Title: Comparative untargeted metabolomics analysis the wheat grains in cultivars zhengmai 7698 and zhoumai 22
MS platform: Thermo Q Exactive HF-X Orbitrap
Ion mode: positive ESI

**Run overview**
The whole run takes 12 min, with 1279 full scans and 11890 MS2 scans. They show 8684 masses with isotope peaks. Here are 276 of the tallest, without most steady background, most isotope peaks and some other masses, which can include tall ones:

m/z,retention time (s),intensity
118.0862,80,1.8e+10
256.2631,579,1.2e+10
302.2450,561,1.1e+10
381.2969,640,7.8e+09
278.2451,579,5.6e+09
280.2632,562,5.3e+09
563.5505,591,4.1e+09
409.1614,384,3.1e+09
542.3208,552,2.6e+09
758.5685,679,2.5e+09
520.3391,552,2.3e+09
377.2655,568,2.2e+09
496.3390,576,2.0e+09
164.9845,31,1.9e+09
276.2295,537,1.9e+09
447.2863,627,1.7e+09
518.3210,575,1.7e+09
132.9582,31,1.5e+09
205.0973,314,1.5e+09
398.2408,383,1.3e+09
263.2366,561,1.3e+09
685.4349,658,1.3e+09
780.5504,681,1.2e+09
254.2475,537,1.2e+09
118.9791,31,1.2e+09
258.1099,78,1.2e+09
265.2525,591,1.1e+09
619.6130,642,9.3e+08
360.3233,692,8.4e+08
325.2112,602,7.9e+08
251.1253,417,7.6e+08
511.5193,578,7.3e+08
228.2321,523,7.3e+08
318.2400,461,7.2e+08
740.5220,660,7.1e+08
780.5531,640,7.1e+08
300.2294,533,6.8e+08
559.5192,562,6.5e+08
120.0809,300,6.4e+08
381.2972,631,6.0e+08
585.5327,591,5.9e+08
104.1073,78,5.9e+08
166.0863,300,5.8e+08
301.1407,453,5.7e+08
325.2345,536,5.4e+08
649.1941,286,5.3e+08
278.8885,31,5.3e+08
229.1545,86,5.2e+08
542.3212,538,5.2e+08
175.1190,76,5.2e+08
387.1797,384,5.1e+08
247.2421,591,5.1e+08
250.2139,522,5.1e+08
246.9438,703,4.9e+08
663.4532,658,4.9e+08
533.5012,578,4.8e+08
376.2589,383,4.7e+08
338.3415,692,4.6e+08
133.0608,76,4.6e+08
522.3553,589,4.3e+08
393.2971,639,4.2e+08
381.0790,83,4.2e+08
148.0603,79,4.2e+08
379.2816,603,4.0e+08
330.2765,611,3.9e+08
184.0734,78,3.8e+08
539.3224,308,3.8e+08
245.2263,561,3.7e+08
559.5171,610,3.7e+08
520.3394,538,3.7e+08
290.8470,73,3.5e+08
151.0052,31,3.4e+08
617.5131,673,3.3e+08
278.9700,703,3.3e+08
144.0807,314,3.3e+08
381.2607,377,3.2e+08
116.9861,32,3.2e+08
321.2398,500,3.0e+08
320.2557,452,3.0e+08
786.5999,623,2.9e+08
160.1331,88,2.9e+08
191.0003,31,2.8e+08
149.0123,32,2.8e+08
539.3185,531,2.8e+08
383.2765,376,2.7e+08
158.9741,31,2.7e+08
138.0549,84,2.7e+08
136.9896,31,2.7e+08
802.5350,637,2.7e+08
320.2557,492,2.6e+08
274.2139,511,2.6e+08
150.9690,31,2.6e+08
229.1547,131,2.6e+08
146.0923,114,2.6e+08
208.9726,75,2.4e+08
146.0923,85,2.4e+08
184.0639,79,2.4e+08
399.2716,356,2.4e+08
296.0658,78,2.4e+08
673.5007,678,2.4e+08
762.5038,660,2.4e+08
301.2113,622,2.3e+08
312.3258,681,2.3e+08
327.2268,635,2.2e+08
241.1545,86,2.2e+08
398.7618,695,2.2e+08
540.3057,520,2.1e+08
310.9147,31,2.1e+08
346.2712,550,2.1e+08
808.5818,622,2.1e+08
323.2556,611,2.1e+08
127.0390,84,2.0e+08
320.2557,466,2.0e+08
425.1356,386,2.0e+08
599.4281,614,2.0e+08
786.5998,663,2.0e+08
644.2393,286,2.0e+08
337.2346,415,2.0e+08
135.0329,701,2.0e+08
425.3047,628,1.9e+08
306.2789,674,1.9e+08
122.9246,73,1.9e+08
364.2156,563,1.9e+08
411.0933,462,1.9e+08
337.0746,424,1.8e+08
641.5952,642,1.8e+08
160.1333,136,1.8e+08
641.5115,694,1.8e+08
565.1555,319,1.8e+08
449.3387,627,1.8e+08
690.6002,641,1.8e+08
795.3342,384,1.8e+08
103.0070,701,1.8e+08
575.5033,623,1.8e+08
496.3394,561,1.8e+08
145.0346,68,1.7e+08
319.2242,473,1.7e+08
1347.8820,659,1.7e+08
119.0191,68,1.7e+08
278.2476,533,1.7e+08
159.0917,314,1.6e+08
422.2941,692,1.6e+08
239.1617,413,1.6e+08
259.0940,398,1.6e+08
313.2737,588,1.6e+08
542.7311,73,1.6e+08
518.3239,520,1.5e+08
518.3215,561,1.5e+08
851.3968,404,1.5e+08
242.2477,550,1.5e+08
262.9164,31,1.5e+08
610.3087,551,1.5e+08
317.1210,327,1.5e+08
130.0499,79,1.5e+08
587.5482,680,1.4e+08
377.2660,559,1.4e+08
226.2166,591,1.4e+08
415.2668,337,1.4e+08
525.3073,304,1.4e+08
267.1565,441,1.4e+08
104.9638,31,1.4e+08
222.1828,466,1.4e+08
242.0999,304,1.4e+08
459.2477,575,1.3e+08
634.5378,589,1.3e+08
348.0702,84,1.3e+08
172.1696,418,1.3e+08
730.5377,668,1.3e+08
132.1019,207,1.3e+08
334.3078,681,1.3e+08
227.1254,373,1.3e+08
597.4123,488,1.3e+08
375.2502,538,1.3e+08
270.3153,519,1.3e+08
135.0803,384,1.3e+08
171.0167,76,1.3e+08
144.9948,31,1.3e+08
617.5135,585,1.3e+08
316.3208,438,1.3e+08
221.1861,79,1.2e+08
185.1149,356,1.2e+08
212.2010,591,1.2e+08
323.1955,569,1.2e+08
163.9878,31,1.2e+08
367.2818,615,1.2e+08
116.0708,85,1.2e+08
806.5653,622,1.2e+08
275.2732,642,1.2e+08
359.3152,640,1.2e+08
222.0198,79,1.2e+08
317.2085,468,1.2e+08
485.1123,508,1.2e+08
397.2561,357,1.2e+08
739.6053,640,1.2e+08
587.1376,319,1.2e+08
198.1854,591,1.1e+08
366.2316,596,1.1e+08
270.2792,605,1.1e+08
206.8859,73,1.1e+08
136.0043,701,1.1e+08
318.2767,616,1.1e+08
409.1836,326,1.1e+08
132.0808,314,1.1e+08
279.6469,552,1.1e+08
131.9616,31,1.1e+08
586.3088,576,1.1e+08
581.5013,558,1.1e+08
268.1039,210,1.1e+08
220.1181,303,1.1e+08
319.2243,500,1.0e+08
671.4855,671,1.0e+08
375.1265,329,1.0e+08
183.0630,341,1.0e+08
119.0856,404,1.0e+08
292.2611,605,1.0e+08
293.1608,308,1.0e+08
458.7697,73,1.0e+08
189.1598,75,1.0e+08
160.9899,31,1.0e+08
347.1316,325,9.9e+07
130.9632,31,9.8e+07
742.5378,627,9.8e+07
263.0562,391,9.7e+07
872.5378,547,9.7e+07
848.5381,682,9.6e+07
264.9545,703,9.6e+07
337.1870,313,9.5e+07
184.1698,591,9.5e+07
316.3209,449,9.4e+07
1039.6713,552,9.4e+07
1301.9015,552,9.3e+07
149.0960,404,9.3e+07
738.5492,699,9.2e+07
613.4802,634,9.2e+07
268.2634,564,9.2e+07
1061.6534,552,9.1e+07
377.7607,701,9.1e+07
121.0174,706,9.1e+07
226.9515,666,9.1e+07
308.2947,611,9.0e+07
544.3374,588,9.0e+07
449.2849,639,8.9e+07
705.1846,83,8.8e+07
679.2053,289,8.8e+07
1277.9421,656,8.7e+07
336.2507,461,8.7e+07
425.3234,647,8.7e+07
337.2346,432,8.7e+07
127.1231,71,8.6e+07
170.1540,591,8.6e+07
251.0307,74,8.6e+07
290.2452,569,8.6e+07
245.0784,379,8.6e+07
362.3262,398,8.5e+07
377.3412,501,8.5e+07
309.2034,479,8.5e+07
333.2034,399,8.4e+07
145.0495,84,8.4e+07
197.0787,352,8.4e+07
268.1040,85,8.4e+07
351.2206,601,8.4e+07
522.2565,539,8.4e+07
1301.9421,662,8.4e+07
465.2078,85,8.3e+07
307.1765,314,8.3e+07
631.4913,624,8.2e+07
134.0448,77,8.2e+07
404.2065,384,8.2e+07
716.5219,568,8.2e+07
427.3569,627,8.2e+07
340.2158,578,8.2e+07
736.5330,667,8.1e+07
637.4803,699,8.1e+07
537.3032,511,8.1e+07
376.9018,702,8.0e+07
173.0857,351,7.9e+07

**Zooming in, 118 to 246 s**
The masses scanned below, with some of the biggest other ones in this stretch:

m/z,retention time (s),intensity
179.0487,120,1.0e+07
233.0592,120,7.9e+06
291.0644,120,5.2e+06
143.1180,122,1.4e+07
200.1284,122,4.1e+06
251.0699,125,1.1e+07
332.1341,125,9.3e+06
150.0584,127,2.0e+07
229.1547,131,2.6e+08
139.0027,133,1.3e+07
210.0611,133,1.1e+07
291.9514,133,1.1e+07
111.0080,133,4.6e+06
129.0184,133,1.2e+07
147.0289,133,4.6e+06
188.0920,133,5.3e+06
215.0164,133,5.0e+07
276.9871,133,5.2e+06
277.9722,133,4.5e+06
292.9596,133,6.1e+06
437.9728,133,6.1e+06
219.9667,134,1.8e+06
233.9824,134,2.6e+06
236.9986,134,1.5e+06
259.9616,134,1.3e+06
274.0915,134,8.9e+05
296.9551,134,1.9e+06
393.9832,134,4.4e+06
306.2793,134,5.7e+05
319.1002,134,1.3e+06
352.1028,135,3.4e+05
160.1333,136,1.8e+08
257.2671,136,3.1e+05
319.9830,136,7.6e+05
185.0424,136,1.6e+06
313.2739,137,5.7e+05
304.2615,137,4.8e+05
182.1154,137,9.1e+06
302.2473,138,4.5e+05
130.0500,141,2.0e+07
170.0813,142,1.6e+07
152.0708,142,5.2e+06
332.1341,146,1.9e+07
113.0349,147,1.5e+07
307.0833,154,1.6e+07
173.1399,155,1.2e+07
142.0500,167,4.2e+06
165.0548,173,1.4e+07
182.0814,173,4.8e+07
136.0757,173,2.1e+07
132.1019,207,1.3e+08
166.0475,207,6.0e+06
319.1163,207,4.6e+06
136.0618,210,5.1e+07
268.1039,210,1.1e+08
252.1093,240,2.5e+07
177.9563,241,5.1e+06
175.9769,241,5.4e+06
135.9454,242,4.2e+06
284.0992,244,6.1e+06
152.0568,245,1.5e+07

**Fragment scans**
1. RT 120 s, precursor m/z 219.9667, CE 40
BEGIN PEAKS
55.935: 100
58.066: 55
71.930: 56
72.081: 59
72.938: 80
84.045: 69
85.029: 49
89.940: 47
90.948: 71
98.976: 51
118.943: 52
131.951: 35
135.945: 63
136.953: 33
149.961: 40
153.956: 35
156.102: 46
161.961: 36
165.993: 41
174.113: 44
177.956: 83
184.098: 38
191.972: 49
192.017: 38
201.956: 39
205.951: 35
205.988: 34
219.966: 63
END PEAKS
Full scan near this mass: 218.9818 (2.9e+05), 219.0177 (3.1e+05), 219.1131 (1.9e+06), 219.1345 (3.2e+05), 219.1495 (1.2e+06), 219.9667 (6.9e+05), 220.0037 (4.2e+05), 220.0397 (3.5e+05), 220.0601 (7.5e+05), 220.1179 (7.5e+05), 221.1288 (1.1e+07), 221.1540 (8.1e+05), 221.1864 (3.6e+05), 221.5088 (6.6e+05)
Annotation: Reads as inorganic or metal-containing ion. Confidence 0.80. The spectrum may be mixed.

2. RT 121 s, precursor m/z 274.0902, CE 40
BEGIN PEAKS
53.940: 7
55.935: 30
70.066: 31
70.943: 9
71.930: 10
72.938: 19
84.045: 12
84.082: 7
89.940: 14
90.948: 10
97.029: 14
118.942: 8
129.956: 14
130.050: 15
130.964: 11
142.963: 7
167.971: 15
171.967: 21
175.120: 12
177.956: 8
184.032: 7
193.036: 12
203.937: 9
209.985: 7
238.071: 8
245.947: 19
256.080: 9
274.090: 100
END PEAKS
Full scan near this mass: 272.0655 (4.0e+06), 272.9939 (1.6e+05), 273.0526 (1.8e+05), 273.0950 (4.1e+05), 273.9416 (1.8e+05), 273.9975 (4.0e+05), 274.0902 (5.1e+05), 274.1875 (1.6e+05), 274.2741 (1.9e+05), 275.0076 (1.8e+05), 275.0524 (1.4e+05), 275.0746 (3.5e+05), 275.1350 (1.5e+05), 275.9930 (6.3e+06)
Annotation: Best ion formula, uncertain: C9H17NNaO7+. Another ion of the same compound would help confirm this. The spectrum may be mixed.

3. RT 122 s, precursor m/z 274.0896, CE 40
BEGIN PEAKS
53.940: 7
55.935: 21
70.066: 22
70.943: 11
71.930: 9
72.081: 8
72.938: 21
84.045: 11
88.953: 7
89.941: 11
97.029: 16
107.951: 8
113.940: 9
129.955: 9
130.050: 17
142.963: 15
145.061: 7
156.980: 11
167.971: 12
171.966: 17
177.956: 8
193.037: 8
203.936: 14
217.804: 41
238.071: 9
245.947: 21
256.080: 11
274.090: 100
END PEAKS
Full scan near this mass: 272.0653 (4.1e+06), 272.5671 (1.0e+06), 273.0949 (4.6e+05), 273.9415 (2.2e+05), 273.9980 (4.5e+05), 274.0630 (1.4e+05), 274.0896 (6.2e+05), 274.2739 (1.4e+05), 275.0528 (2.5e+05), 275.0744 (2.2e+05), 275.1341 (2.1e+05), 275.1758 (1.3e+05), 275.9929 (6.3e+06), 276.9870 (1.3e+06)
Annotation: Best ion formula, uncertain: C9H17NNaO7+. Another ion of the same compound would help confirm this. The spectrum may be mixed.

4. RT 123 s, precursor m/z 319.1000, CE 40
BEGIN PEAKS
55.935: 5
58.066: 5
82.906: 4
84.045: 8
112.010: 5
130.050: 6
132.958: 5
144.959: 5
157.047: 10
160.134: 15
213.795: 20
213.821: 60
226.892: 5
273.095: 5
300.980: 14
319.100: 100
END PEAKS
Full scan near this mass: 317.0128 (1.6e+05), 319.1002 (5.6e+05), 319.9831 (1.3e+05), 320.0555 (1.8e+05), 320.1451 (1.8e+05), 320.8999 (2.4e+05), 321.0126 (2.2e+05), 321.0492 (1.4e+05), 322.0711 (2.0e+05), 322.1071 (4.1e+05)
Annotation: Precursor loses C6H10O5 to 157.047. Low-mass fragments fit 130.050 C5H8NO3+, 84.045 C4H6NO+, 58.066 C3H8N+.

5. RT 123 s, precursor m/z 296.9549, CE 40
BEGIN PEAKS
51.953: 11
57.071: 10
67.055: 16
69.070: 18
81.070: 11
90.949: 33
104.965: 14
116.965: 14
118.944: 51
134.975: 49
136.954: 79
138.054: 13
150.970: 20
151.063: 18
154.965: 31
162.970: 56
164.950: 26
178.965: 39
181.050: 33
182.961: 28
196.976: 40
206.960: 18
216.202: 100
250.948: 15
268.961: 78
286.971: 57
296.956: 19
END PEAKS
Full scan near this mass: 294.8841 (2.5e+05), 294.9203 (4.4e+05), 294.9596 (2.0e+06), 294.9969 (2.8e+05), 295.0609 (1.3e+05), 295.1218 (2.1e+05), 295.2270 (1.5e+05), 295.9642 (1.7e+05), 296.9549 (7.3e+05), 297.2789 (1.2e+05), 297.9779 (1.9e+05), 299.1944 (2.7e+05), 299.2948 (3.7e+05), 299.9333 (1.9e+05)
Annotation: Reads as inorganic or metal-containing ion. Confidence 0.80.

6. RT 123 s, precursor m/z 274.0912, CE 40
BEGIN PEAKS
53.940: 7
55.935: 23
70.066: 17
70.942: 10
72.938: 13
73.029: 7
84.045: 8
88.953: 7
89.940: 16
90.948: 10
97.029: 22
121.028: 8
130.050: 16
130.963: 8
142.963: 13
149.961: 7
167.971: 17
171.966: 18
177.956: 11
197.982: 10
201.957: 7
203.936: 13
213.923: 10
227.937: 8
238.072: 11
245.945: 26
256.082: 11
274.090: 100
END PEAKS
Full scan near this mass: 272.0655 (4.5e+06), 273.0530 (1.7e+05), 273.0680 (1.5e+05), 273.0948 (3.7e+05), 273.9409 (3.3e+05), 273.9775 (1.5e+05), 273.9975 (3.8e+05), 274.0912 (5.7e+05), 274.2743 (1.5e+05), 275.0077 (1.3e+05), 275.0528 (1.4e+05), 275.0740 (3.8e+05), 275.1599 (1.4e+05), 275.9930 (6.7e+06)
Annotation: Precursor loses H2O to 256.082, 2 H2O to 238.072. Low-mass fragments fit 130.050 C5H8NO3+, 97.029 C5H5O2+, 84.045 C4H6NO+, 73.029 C3H5O2+, 70.066 C4H8N+. The spectrum may be mixed.

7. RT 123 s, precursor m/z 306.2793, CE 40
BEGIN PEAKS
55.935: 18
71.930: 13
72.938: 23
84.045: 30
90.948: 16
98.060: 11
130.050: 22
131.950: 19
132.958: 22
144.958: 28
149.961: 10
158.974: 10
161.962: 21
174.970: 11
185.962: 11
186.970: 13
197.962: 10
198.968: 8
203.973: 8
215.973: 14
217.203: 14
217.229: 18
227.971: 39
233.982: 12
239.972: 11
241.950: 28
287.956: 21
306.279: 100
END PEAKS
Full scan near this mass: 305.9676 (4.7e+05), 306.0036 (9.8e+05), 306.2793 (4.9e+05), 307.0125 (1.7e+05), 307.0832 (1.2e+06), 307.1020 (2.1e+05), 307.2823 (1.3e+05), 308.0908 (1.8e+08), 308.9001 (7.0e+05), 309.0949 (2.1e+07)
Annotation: Low-mass fragments fit 98.060 C5H8NO+, 84.045 C4H6NO+. The spectrum may be mixed.

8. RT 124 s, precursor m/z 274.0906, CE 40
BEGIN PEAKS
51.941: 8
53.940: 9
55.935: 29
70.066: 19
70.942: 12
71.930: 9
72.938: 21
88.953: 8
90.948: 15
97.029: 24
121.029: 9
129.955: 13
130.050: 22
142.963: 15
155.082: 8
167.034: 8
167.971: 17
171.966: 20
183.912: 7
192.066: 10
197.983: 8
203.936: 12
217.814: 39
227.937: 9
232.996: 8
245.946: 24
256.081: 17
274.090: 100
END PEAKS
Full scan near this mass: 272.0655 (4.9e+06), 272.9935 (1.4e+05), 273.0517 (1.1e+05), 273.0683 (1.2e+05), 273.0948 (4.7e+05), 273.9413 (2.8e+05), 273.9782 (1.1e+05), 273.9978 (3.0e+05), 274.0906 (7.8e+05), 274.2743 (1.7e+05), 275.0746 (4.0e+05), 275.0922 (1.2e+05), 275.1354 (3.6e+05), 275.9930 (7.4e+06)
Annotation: Best ion formula, uncertain: C9H17NNaO7+. Another ion of the same compound would help confirm this. The spectrum may be mixed.

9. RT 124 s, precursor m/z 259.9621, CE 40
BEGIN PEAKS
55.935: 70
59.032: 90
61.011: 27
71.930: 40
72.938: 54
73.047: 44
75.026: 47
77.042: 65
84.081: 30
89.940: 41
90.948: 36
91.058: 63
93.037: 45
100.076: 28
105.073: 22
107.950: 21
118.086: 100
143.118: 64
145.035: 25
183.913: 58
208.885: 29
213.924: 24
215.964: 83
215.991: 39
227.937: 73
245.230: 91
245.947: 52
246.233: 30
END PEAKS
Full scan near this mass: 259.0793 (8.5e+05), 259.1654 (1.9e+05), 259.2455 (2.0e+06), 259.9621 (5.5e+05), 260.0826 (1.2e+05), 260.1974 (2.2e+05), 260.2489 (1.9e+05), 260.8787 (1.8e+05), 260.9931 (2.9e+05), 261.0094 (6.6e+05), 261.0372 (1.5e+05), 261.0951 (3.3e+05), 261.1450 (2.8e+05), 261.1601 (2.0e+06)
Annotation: Reads as iron adduct ion (FeC4H11NO6Cl+). Confidence 0.89. The spectrum may be mixed.

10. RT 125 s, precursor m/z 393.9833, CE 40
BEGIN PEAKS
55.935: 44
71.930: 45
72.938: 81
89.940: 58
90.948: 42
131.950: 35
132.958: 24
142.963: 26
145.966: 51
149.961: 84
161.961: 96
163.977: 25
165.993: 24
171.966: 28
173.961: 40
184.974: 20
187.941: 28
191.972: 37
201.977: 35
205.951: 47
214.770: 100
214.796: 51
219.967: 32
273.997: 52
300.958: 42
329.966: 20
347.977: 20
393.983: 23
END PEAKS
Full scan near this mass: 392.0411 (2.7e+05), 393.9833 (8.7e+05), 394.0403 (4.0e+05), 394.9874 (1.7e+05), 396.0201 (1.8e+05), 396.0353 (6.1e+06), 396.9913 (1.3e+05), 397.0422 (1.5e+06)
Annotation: Reads as inorganic or metal-containing ion. Confidence 0.80.

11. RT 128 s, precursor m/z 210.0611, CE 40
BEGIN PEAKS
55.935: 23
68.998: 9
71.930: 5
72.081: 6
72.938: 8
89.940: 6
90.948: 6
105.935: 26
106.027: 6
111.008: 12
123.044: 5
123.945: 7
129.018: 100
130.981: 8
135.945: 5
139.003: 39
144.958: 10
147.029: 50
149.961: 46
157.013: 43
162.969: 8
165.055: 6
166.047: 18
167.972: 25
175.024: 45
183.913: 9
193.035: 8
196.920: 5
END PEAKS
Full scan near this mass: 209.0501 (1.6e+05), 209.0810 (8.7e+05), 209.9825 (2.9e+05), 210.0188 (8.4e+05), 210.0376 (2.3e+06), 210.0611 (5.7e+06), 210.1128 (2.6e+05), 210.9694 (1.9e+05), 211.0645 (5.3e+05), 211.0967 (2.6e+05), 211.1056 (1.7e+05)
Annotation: [M+NH4]+ of C6H8O7; a weak lead is Citric acid, O=C(O)CC(O)(CC(=O)O)C(=O)O or something close to it. Confidence 0.63.
Structure candidates for C6H8O7 [M+NH4]+, most likely first: Citric acid, O=C(O)CC(O)(CC(=O)O)C(=O)O: 26% | other: 74%
Fragment ions: m/z 68.998 C3HO2+ | m/z 111.008 C5H3O3+ | m/z 129.018 C5H5O4+ | m/z 147.029 C5H7O5+ | m/z 157.013 C6H5O5+ | m/z 175.024 C6H7O6+ | m/z 193.035 C6H9O7+

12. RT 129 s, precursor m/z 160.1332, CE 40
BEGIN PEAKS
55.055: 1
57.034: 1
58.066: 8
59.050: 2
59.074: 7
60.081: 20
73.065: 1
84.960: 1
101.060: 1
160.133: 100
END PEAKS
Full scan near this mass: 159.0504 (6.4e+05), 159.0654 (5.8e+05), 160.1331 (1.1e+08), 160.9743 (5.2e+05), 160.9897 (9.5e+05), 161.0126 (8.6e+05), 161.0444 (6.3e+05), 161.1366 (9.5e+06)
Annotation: The ion is C8H18NO2+. Confidence 1.00.
Fragment ions: m/z 58.066 C3H8N+ | m/z 59.050 C3H7O+ | m/z 60.081 C3H10N+ | m/z 160.133 precursor

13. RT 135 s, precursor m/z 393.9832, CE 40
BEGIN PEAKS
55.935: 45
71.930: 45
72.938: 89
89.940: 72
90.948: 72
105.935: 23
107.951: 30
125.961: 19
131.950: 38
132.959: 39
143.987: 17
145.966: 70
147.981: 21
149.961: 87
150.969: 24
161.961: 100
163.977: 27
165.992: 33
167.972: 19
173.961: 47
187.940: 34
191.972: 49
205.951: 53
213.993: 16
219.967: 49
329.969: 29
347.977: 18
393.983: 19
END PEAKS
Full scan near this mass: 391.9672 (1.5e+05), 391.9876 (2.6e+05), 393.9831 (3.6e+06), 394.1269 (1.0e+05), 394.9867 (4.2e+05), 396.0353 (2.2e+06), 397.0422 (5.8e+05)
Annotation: Reads as inorganic or metal-containing ion. Confidence 0.80.

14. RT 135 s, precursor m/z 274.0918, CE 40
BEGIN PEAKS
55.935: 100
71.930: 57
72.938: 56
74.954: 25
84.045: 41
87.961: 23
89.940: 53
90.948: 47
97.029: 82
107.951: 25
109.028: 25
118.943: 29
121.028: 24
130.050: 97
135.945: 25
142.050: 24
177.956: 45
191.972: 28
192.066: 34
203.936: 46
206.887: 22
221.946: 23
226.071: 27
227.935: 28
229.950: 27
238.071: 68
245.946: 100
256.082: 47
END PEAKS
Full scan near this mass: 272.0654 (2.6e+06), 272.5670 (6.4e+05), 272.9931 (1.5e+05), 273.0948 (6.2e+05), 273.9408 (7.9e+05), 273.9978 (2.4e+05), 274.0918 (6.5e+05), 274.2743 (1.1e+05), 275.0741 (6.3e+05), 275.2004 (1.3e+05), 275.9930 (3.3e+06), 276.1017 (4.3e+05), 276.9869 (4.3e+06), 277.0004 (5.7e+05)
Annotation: Precursor loses H2O to 256.082, 2 H2O to 238.071. Low-mass fragments fit 142.050 C6H8NO3+, 130.050 C5H8NO3+, 97.029 C5H5O2+, 84.045 C4H6NO+. The spectrum may be mixed.

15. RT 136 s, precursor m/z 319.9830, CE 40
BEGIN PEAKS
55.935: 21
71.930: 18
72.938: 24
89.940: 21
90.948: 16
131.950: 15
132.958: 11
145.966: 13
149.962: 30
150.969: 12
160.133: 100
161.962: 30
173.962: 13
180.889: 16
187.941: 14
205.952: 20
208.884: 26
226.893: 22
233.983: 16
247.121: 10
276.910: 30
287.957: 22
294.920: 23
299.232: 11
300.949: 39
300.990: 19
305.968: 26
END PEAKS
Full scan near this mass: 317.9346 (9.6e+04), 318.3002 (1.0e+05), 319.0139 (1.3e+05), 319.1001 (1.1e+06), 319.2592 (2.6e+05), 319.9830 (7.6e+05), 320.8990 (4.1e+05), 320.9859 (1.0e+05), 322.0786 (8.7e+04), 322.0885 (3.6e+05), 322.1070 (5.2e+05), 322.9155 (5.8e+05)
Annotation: Reads as inorganic or metal-containing ion. Confidence 0.80.

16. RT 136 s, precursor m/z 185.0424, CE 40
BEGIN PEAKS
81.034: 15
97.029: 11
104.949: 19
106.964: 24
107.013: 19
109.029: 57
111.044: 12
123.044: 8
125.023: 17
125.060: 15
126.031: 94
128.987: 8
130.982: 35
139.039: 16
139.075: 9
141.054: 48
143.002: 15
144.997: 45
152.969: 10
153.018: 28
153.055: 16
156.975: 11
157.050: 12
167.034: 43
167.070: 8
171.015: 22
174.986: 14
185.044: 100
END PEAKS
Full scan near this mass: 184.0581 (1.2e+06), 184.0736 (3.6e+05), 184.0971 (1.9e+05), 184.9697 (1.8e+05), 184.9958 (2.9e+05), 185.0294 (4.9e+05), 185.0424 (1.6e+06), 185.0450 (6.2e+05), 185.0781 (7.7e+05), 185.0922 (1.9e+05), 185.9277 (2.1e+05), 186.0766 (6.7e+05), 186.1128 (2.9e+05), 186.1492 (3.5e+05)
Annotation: Not annotated. The spectrum may be mixed.

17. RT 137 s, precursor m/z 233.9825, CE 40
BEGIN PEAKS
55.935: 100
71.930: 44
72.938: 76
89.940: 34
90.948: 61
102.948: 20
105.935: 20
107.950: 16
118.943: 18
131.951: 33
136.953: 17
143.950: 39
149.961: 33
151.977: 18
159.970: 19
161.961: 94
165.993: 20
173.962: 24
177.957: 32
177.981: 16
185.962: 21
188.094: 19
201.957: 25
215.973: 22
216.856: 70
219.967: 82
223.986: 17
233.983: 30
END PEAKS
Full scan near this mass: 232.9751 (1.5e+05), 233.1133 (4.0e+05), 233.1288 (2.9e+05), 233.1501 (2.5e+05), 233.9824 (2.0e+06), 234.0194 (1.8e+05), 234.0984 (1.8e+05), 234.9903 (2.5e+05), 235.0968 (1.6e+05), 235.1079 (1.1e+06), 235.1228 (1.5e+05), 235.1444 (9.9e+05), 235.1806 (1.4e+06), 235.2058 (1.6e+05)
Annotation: Reads as inorganic or metal-containing ion. Confidence 0.80.

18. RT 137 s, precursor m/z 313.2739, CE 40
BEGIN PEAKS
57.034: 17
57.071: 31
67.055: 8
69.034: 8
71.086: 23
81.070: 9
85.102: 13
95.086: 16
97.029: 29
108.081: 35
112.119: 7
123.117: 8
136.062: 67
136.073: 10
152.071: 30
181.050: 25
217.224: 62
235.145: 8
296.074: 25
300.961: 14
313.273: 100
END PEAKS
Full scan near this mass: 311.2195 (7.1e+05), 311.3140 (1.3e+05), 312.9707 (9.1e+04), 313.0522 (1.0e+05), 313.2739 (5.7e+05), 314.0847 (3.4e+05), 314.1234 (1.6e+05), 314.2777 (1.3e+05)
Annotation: Best ion formula, uncertain: C19H37O3+.

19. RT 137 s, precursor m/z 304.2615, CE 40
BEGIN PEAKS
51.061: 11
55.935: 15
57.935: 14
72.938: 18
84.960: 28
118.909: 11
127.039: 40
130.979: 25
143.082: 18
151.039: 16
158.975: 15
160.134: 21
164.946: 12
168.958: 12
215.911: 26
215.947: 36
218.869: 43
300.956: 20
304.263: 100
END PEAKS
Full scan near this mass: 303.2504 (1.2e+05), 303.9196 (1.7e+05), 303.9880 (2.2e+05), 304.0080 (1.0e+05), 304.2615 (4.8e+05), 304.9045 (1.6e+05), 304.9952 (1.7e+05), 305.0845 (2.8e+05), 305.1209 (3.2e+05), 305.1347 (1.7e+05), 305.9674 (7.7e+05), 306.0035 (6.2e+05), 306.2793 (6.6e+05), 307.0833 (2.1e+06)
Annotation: Best ion formula, uncertain: C18H35NNaO+. Another ion of the same compound would help confirm this. Much of the strong signal is not assigned to this ion. The spectrum may be mixed.

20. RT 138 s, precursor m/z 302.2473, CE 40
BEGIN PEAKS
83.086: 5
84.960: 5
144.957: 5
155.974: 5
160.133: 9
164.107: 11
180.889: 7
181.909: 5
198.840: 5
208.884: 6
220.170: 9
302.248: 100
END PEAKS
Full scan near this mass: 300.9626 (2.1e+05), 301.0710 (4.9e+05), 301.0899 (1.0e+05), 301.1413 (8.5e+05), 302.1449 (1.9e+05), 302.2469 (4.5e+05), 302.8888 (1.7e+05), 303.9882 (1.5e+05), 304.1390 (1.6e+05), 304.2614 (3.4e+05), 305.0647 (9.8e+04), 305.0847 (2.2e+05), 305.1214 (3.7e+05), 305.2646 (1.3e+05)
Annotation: Best ion formula, uncertain: C20H32NO+.

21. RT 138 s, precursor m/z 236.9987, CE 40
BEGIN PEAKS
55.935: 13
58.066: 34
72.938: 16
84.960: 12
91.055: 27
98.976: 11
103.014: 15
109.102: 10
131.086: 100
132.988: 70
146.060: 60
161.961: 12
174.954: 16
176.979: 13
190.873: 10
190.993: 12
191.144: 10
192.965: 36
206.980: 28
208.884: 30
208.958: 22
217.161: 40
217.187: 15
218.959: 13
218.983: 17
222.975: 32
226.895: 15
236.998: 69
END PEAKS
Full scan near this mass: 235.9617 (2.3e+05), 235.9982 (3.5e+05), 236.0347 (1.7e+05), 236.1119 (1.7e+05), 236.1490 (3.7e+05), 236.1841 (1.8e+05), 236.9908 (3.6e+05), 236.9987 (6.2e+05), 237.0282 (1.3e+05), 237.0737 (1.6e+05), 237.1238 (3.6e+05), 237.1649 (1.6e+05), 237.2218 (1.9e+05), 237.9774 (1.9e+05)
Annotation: Elutes with scan 11, and the two masses fit one molecule, C6H8O7, as [M+NH4]+ there and [M+2Na-H]+ here. From this scan alone: Reads as inorganic or metal-containing ion. Confidence 0.80. The spectrum may be mixed.

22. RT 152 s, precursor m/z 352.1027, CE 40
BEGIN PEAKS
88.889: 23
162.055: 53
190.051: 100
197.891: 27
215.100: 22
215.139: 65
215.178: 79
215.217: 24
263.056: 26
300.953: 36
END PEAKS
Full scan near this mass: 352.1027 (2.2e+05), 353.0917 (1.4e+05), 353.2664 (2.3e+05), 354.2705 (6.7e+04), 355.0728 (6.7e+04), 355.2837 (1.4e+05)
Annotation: Best ion formula, uncertain: C16H18NO8+. Much of the strong signal is not assigned to this ion.

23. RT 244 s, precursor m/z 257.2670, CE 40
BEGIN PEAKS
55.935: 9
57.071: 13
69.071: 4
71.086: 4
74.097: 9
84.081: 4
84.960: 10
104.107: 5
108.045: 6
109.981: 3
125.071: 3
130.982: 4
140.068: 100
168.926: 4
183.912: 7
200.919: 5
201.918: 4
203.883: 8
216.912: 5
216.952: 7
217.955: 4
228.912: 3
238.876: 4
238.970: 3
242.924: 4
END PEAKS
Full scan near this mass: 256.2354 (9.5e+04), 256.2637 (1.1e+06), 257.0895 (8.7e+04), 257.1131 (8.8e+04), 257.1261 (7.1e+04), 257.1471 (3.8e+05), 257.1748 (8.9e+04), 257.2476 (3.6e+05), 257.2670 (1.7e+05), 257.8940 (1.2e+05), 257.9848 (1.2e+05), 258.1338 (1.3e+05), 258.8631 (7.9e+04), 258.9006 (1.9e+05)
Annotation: Best ion formula, uncertain: C16H34NO+. The selected precursor is its M+1 isotope peak. The spectrum may be mixed.

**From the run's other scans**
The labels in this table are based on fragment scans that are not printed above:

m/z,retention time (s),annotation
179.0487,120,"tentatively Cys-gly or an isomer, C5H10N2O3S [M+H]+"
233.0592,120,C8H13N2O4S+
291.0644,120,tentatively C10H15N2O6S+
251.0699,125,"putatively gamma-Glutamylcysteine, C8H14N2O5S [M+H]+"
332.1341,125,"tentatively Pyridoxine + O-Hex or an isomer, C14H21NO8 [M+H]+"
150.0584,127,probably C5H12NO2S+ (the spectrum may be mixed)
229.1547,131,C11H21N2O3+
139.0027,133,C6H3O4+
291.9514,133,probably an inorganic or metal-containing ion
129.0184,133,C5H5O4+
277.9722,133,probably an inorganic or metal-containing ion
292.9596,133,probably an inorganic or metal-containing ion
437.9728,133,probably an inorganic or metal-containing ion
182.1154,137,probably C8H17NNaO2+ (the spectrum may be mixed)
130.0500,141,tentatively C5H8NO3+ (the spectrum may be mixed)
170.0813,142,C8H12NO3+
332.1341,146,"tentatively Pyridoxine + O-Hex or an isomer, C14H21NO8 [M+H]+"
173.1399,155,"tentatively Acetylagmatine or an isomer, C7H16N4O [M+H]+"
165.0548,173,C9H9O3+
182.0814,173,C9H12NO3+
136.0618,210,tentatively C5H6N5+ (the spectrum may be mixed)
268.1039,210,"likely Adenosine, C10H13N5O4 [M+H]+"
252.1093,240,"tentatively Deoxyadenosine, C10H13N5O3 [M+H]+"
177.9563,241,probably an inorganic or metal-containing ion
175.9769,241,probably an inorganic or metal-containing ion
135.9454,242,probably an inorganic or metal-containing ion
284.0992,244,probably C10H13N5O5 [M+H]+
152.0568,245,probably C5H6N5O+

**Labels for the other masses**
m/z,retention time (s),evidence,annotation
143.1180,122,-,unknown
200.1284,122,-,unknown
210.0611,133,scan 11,"tentatively Citric acid or an isomer, C6H8O7 [M+NH4]+"
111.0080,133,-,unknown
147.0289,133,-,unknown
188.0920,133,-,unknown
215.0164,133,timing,probably [M+Na]+ of the molecule that gives 210.0611 (tentatively Citric acid or an isomer)
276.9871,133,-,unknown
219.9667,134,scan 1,probably an inorganic or metal-containing ion
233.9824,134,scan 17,probably an inorganic or metal-containing ion
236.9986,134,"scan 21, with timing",probably [M+2Na-H]+ of the molecule that gives 210.0611 (tentatively Citric acid or an isomer)
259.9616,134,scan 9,probably an iron adduct ion
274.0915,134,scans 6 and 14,unknown
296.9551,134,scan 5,probably an inorganic or metal-containing ion
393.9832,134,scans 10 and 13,probably an inorganic or metal-containing ion
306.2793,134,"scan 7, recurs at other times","unknown (perhaps background, or a peak's tail)"
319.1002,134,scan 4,unknown
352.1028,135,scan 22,tentatively C16H18NO8+ (the spectrum may be mixed)
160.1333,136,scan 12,C8H18NO2+
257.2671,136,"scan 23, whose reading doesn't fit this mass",unknown
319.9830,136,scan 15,probably an inorganic or metal-containing ion
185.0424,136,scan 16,unknown
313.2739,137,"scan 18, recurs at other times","tentatively C19H37O3+ (perhaps background, or a peak's tail)"
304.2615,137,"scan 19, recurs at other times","tentatively C18H35NNaO+ (the spectrum may be mixed) (perhaps background, or a peak's tail)"
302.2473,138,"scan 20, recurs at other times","tentatively C20H32NO+ (perhaps background, or a peak's tail)"
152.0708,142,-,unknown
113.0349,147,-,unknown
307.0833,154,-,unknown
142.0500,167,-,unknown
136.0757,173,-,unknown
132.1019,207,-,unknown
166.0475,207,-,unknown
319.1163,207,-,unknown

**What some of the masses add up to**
- At 133 s, 3 masses probably come from one molecule, tentatively Citric acid or an isomer (C6H8O7): 210.0611 [M+NH4]+, 215.0164 [M+Na]+ and 236.9986 [M+2Na-H]+.